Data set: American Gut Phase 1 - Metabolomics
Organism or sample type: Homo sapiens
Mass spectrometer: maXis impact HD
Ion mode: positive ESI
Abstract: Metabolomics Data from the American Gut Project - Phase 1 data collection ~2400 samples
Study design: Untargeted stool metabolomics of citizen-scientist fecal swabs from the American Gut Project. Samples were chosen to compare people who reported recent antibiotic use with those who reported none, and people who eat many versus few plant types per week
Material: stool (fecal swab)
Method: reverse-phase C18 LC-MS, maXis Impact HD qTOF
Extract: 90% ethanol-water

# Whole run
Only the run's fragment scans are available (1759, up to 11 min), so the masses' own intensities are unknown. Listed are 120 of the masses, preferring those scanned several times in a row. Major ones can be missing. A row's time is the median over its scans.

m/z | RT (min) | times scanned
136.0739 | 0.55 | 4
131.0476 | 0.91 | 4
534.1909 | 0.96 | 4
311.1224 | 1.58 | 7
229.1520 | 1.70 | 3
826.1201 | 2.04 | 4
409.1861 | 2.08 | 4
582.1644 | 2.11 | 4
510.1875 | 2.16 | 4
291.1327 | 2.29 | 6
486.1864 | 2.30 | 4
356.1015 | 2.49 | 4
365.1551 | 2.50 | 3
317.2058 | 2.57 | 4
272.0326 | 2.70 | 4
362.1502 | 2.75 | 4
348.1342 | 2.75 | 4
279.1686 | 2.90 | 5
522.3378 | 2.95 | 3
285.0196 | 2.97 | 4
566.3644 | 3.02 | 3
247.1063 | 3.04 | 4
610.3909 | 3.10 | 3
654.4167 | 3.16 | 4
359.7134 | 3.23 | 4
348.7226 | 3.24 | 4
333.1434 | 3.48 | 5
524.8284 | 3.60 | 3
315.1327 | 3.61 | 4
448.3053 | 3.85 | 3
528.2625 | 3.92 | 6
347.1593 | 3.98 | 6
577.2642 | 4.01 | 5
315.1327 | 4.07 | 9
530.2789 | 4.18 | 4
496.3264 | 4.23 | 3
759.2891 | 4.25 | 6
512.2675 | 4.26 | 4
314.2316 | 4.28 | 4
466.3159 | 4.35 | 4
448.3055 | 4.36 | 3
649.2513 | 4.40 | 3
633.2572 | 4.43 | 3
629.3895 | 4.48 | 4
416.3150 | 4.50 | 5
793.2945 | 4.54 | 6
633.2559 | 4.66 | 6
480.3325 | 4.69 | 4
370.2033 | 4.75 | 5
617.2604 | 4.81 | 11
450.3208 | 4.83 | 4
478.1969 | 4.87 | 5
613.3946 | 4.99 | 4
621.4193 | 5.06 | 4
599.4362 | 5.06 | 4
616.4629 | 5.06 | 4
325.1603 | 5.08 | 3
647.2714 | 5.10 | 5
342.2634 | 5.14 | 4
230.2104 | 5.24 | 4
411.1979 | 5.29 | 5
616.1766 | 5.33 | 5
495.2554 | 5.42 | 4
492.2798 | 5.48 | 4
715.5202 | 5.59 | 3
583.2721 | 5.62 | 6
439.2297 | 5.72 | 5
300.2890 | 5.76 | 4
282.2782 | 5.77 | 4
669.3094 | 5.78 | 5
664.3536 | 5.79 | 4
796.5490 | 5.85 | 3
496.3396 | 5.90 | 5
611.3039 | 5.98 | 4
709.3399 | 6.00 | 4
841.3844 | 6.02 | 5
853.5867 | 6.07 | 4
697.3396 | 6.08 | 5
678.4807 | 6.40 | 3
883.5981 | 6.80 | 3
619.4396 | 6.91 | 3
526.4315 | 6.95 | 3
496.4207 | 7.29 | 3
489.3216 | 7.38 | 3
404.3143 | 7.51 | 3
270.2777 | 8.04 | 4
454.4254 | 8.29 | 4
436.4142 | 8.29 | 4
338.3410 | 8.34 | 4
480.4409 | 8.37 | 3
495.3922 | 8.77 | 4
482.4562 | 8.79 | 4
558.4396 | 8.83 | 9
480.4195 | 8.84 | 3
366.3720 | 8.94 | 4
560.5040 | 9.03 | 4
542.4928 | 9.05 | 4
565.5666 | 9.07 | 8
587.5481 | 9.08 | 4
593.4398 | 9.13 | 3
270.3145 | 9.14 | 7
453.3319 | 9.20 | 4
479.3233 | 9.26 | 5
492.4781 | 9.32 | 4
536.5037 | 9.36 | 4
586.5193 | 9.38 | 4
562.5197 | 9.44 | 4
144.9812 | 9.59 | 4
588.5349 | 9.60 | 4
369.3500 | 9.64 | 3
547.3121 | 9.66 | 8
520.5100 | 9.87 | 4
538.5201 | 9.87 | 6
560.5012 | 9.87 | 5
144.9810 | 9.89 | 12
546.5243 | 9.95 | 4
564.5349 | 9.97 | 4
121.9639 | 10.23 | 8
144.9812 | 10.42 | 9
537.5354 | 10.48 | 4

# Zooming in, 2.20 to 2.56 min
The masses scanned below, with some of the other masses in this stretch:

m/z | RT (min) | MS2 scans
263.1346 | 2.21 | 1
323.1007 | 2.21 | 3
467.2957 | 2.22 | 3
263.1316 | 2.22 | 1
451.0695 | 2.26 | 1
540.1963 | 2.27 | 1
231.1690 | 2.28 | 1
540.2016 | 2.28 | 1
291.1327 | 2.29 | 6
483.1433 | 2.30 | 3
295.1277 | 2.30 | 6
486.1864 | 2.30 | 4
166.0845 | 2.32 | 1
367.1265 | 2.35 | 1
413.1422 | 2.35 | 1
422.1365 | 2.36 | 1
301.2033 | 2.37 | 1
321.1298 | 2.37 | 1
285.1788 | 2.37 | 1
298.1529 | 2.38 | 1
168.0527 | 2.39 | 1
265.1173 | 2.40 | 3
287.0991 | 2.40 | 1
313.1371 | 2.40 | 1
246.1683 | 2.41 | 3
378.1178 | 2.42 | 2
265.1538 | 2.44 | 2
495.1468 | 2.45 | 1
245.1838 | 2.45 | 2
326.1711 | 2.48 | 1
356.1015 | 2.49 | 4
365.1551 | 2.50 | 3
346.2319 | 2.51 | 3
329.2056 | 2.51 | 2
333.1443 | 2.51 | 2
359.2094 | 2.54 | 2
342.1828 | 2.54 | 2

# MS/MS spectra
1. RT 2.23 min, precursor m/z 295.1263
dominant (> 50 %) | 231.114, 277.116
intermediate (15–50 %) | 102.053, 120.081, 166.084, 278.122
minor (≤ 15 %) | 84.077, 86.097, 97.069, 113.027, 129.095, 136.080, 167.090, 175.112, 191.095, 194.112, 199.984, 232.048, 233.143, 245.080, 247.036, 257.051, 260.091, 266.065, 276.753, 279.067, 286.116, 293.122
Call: Tentatively Glutamylphenylalanine, NC(CCC(=O)NC(Cc1ccccc1)C(=O)O)C(=O)O or a related isomer (C14H18N2O5, [M+H]+). This scan alone may not settle the call. Estimated probability 0.56.
Ranked candidates for C14H18N2O5 [M+H]+:
Glutamylphenylalanine, NC(CCC(=O)NC(Cc1ccccc1)C(=O)O)C(=O)O, p=35%
CC(=O)NC(CO)C(=O)NC(Cc1ccccc1)C(=O)O, p=6%
4-amino-4-[(1-carboxy-2-phenylethyl)carbamoyl]butanoic acid, NC(CCC(=O)O)C(=O)NC(Cc1ccccc1)C(=O)O, p=5%
CC(C(=O)NC(Cc1ccccc1)C(=O)O)C(O)C(N)=O, p=4%
CC(CC(=O)NO)C(=O)NC(Cc1ccccc1)C(=O)O, p=3%
other, p=47%
Fragment ions:
m/z 86.097 C5H12N+
m/z 120.081 C8H10N+
m/z 167.090 C6H15O5+
m/z 175.112 C12H15O+
m/z 231.114 C13H15N2O2+ (CH2O2 + H2O lost)
m/z 260.091 C14H14NO4+ (H2O + NH3 lost)
m/z 277.116 C14H17N2O4+ (H2O lost)

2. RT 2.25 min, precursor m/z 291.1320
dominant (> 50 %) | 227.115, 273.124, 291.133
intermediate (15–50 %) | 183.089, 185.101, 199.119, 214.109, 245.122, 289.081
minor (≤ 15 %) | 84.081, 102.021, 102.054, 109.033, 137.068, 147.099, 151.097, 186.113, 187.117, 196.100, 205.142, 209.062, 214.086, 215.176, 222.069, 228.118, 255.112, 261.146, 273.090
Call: Tentative composition C15H19N2O4+. Estimated probability 0.59.
Fragment ions:
m/z 84.081 C5H10N+
m/z 102.054 C4H8NO2+
m/z 183.089 C12H11N2+
m/z 214.086 C13H12NO2+ (C2H7NO2 lost)
m/z 227.115 C14H15N2O+ (CH2O2 + H2O lost)
m/z 255.112 C15H15N2O2+ (2 H2O lost)
m/z 273.124 C15H17N2O3+ (H2O lost)
m/z 291.133 precursor

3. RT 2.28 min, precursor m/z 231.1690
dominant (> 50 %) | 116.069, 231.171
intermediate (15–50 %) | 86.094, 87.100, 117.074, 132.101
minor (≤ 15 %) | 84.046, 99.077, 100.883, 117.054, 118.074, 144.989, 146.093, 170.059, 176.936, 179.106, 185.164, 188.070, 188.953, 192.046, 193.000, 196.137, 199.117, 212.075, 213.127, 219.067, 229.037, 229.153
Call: Likely formula C11H22N2O3 ([M+H]+, ion C11H23N2O3+). Estimated probability 0.83. Class: Carboxylic acids and derivatives.
Fragment ions:
m/z 86.094 C5H12N+
m/z 116.069 C5H10NO2+
m/z 117.054 C5H9O3+
m/z 132.101 C6H14NO2+ (C5H9NO lost)
m/z 185.164 C10H21N2O+ (CH2O2 lost)
m/z 231.171 precursor

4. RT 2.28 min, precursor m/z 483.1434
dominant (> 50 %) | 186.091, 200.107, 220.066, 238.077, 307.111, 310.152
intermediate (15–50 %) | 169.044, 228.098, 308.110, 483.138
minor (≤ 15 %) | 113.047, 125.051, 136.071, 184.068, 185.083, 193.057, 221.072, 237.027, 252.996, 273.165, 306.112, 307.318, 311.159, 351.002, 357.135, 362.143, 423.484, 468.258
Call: Likely formula C19H20F2N6O7 ([M+H]+, ion C19H21F2N6O7+). Estimated probability 0.74.
Ranked candidates for C19H20F2N6O7 [M+H]+:
O=C(O)C1OC(OC(Cn2cncn2)(Cn2cncn2)c2ccc(F)cc2F)C(O)C(O)C1O, p=41%
other, p=59%
Fragment ions:
m/z 136.071 C3H10N3O3+
m/z 307.111 C13H13F2N6O+
m/z 483.138 precursor

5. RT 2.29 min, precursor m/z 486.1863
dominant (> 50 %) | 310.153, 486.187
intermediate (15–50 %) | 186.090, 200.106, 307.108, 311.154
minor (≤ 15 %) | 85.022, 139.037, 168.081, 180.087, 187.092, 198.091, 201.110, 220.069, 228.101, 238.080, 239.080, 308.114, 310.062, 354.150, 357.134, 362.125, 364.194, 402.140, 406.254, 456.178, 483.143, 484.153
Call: Mass differences fit C6H8O6 to 310.153. Candidate ion formulas, none certain: C24H28N3O8+, score 0.11.

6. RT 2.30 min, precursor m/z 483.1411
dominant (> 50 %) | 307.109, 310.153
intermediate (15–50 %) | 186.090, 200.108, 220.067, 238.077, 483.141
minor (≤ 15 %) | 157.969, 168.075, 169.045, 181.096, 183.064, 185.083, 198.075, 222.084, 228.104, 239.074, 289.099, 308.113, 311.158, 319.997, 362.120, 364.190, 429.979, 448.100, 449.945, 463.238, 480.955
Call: Likely formula C19H20F2N6O7 ([M+H]+, ion C19H21F2N6O7+). Estimated probability 0.74.
Ranked candidates for C19H20F2N6O7 [M+H]+:
O=C(O)C1OC(OC(Cn2cncn2)(Cn2cncn2)c2ccc(F)cc2F)C(O)C(O)C1O, p=41%
other, p=59%
Fragment ions:
m/z 168.075 C7H10N3O2+
m/z 483.141 precursor

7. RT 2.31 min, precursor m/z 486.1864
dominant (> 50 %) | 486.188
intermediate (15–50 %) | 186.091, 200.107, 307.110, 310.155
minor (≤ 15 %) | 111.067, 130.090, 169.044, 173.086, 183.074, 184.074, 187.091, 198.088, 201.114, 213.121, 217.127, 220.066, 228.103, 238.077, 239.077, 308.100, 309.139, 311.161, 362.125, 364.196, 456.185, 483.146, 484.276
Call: Tentative composition C24H28N3O8+. Estimated probability 0.58.
Ranked candidates for C24H27N3O8 [M+H]+:
Cc1nccn1CC1CCc2c(c3cccc(OC4OC(C(=O)O)C(O)C(O)C4O)c3n2C)C1=O, p=31%
Cc1nccn1CC1CCc2c(c3cc(OC4OC(C(=O)O)C(O)C(O)C4O)ccc3n2C)C1=O (in silico), p=3%
Cc1nccn1CC1CCc2c(c3ccc(OC4OC(C(=O)O)C(O)C(O)C4O)cc3n2C)C1=O (in silico), p=3%
other, p=63%
Fragment ions:
m/z 169.044 C3H9N2O6+
m/z 183.074 C8H11N2O3+
m/z 186.091 C12H12NO+
m/z 200.107 C13H14NO+
m/z 213.121 C10H17N2O3+
m/z 239.077 C8H15O8+
m/z 308.100 C17H14N3O3+
m/z 310.155 C18H20N3O2+
m/z 486.188 precursor

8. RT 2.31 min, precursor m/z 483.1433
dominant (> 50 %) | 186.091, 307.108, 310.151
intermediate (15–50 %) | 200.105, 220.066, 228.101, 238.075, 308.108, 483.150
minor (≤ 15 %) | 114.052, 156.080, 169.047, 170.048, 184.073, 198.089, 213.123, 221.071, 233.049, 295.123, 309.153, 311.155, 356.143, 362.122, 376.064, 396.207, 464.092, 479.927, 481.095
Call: Likely formula C19H20F2N6O7 ([M+H]+, ion C19H21F2N6O7+). Estimated probability 0.74. Class: Organooxygen compounds.
Ranked candidates for C19H20F2N6O7 [M+H]+:
O=C(O)C1OC(OC(Cn2cncn2)(Cn2cncn2)c2ccc(F)cc2F)C(O)C(O)C1O, p=41%
other, p=59%
Fragment ions:
m/z 308.108 C16H16F2NO3+

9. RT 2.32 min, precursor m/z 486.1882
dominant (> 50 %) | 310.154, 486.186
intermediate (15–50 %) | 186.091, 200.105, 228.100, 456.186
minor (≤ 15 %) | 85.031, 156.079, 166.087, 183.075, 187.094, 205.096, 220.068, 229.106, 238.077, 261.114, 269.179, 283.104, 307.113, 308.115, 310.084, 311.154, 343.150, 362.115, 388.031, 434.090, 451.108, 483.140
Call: Tentative composition C24H28N3O8+. Estimated probability 0.58.
Ranked candidates for C24H27N3O8 [M+H]+:
Cc1nccn1CC1CCc2c(c3cccc(OC4OC(C(=O)O)C(O)C(O)C4O)c3n2C)C1=O, p=31%
Cc1nccn1CC1CCc2c(c3ccc(OC4OC(C(=O)O)C(O)C(O)C4O)cc3n2C)C1=O (in silico), p=3%
other, p=66%
Fragment ions:
m/z 156.079 C11H10N+
m/z 166.087 C9H12NO2+
m/z 183.075 C8H11N2O3+
m/z 186.091 C12H12NO+
m/z 200.105 C13H14NO+
m/z 205.096 C11H13N2O2+
m/z 228.100 C14H14NO2+
m/z 310.084 C21H12NO2+
m/z 310.154 C18H20N3O2+
m/z 486.186 precursor

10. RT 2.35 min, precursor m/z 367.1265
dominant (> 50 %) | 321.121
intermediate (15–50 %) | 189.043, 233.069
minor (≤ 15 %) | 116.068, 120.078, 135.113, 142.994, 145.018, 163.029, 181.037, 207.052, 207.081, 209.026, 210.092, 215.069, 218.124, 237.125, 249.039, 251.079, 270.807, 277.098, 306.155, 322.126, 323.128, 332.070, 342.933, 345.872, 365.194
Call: Tentative composition C20H19N2O5+. This scan alone may not settle the call. Estimated probability 0.77.
Fragment ions:
m/z 233.069 C15H9N2O+
m/z 251.079 C15H11N2O2+
m/z 277.098 C17H13N2O2+ (C3H6O3 lost)
m/z 321.121 C19H17N2O3+ (CH2O2 lost)

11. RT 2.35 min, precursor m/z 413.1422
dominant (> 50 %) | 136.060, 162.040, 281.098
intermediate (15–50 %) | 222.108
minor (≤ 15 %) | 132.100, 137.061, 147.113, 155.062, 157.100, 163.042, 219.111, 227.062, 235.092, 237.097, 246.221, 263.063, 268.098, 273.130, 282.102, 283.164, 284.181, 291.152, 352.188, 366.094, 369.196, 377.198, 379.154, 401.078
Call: [M+H]+ of C15H20N6O8; probably N6-Threonylcarbamoyladenosine, CC(O)C(NC(=O)Nc1ncnc2c1ncn2C1OC(CO)C(O)C1O)C(=O)O or a near isomer. Estimated probability 0.75.
Ranked candidates for C15H20N6O8 [M+H]+:
N6-Threonylcarbamoyladenosine, CC(O)C(NC(=O)Nc1ncnc2c1ncn2C1OC(CO)C(O)C1O)C(=O)O, p=45%
CC(O)C(NC(=O)Nc1ncnc2c1ncn2C1(CO)OCC(O)C1O)C(=O)O, p=4%
CC(O)C(NC(=O)Nc1ncnc2c1ncn2C1(O)COC(CO)C1O)C(=O)O, p=3%
other, p=48%
Fragment ions:
m/z 147.113 C6H15N2O2+
m/z 162.040 C6H4N5O+
m/z 219.111 C12H15N2O2+
m/z 222.108 C7H16N3O5+
m/z 227.062 C4H11N4O7+
m/z 281.098 C10H13N6O4+

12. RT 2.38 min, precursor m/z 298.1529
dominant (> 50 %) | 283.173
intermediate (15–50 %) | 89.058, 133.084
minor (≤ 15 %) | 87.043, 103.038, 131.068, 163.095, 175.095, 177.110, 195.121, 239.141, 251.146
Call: By mass alone: 103.038 C4H7O3+, 89.058 C4H9O2+. Often a marker: 89.058 (polyethylene glycol unit); isomers are possible.

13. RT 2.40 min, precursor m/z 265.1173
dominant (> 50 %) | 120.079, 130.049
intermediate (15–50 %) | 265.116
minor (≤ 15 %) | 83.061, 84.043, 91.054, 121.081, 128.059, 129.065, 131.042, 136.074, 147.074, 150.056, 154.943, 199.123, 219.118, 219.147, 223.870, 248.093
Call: [M+H]+ of C13H16N2O4, probably Phenylacetylglutamine, NC(=O)CCC(NC(=O)Cc1ccccc1)C(=O)O. Estimated probability 0.81. Class: Carboxylic acids and derivatives.
Ranked candidates for C13H16N2O4 [M+H]+:
Phenylacetylglutamine, NC(=O)CCC(NC(=O)Cc1ccccc1)C(=O)O, p=81%
other, p=19%
Fragment ions:
m/z 84.043 C4H6NO+
m/z 91.054 C7H7+ benzyl/tropylium
m/z 120.079 C8H10N+
m/z 129.065 C5H9N2O2+
m/z 130.049 C5H8NO3+
m/z 136.074 C8H10NO+
m/z 147.074 C5H11N2O3+
m/z 265.116 precursor

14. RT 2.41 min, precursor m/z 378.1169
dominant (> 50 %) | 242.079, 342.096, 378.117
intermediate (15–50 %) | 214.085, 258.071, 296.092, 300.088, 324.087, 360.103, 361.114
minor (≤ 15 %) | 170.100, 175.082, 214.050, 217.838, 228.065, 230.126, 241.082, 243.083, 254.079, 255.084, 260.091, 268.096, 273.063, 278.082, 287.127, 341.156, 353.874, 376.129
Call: Likely formula C18H19NO8 ([M+H]+, ion C18H20NO8+). Estimated probability 0.92.
Fragment ions:
m/z 214.050 C12H8NO3+
m/z 214.085 C13H12NO2+
m/z 228.065 C13H10NO3+
m/z 241.082 C15H13O3+
m/z 242.079 C14H12NO3+
m/z 254.079 C15H12NO3+
m/z 255.084 C12H15O6+
m/z 260.091 C14H14NO4+
m/z 268.096 C16H14NO3+
m/z 278.082 C17H12NO3+
m/z 287.127 C17H19O4+ (CHNO4 lost)
m/z 296.092 C17H14NO4+
m/z 300.088 C16H14NO5+ (C2H6O3 lost)
m/z 324.087 C18H14NO5+ (3 H2O lost)
m/z 342.096 C18H16NO6+ (2 H2O lost)
m/z 360.103 C18H18NO7+ (H2O lost)
m/z 378.117 precursor

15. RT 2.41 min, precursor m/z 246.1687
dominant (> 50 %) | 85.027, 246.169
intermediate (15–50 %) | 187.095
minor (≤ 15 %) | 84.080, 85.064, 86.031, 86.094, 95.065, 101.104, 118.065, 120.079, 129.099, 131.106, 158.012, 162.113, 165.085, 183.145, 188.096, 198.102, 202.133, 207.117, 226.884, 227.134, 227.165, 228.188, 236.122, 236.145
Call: Ion formula C12H24NO4+; adduct and structure open. Estimated probability 0.94.
Fragment ions:
m/z 84.080 C5H10N+
m/z 85.027 C4H5O2+
m/z 85.064 C5H9O+
m/z 118.065 C8H8N+
m/z 120.079 C8H10N+
m/z 162.113 C7H16NO3+ (C5H8O lost)
m/z 187.095 C9H15O4+ (C3H9N lost)
m/z 246.169 precursor

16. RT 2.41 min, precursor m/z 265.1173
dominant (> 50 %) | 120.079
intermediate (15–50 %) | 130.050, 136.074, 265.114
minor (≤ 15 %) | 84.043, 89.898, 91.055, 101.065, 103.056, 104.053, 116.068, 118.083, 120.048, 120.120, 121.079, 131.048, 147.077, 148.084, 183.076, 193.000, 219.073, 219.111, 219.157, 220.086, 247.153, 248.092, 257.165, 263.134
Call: [M+H]+ of C13H16N2O4, probably Phenylacetylglutamine, NC(=O)CCC(NC(=O)Cc1ccccc1)C(=O)O. Estimated probability 0.79. Class: Carboxylic acids and derivatives.
Ranked candidates for C13H16N2O4 [M+H]+:
Phenylacetylglutamine, NC(=O)CCC(NC(=O)Cc1ccccc1)C(=O)O, p=79%
other, p=21%
Fragment ions:
m/z 84.043 C4H6NO+
m/z 116.068 C5H10NO2+
m/z 120.079 C8H10N+
m/z 130.050 C5H8NO3+
m/z 131.048 C9H7O+
m/z 136.074 C8H10NO+
m/z 183.076 C8H11N2O3+ (C5H6O lost)
m/z 248.092 C13H14NO4+ (NH3 lost)
m/z 265.114 precursor

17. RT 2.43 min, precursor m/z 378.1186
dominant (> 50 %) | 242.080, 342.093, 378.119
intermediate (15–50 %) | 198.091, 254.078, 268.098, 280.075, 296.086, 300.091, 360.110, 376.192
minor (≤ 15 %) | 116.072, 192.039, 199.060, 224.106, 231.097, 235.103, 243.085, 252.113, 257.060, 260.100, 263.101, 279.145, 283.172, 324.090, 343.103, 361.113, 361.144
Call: Likely formula C18H19NO8 ([M+H]+, ion C18H20NO8+). This scan alone may not settle the call. Estimated probability 0.86.
Fragment ions:
m/z 198.091 C13H12NO+
m/z 199.060 C9H11O5+
m/z 224.106 C15H14NO+
m/z 242.080 C14H12NO3+
m/z 254.078 C15H12NO3+
m/z 342.093 C18H16NO6+ (2 H2O lost)
m/z 378.119 precursor

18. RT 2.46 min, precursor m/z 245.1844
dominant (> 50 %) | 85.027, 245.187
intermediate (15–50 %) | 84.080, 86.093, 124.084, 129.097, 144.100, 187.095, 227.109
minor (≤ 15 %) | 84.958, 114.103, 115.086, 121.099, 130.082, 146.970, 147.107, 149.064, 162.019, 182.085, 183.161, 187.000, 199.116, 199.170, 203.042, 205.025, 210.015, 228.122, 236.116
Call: Tentative composition C12H25N2O3+.

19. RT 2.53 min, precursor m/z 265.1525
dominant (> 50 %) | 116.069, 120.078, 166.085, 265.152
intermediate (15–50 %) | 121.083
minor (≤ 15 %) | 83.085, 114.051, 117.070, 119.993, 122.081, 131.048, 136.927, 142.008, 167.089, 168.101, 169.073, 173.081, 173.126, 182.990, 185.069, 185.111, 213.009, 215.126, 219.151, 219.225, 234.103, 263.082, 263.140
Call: Likely formula C14H20N2O3 ([M+H]+, ion C14H21N2O3+). Estimated probability 0.94.
Fragment ions:
m/z 83.085 C6H11+
m/z 116.069 C5H10NO2+
m/z 166.085 C9H12NO2+ (C5H9NO lost)
m/z 168.101 C9H14NO2+ (C5H7NO lost)
m/z 185.069 C11H9N2O+
m/z 265.152 precursor

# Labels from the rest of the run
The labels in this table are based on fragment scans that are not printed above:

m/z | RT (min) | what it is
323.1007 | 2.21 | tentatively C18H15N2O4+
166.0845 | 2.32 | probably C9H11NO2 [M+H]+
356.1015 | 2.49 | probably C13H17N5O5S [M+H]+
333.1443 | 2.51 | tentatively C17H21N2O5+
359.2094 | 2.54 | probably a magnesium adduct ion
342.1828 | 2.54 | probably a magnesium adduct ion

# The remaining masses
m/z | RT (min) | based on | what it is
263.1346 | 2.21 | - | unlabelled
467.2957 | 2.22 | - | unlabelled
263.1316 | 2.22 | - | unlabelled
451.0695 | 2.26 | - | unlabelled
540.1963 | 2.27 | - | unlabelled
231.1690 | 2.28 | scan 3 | probably C11H22N2O3 [M+H]+
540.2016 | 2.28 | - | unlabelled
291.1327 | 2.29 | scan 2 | tentatively C15H19N2O4+
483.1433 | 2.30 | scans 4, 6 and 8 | probably C19H20F2N6O7 [M+H]+
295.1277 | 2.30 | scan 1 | tentatively Glutamylphenylalanine or an isomer, C14H18N2O5 [M+H]+
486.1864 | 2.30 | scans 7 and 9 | tentatively C24H28N3O8+
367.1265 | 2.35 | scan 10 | tentatively C20H19N2O5+
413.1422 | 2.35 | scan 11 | likely N6-Threonylcarbamoyladenosine or an isomer, C15H20N6O8 [M+H]+
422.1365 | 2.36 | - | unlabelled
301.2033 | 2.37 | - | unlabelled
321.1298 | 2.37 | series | likely a PEG-type polymer or detergent, one of a series with steps of C2H4O
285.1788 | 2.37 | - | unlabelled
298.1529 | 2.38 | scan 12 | unlabelled
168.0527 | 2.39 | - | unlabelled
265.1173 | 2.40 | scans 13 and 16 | likely Phenylacetylglutamine, C13H16N2O4 [M+H]+
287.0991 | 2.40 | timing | probably [M+Na]+ of the molecule that gives 265.1173 (likely Phenylacetylglutamine)
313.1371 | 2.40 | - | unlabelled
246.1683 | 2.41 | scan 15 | C12H24NO4+
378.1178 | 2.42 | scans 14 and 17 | probably C18H19NO8 [M+H]+
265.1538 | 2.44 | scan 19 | probably C14H20N2O3 [M+H]+
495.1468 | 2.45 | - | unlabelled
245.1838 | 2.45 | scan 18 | tentatively C12H25N2O3+
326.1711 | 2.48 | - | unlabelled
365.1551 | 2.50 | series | likely a PEG-type polymer or detergent, one of a series with steps of C2H4O
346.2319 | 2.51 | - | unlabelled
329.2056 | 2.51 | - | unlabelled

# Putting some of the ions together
- At 2.40 min, 2 masses probably come from one molecule, likely Phenylacetylglutamine (C13H16N2O4): 265.1173 [M+H]+ and 287.0991 [M+Na]+.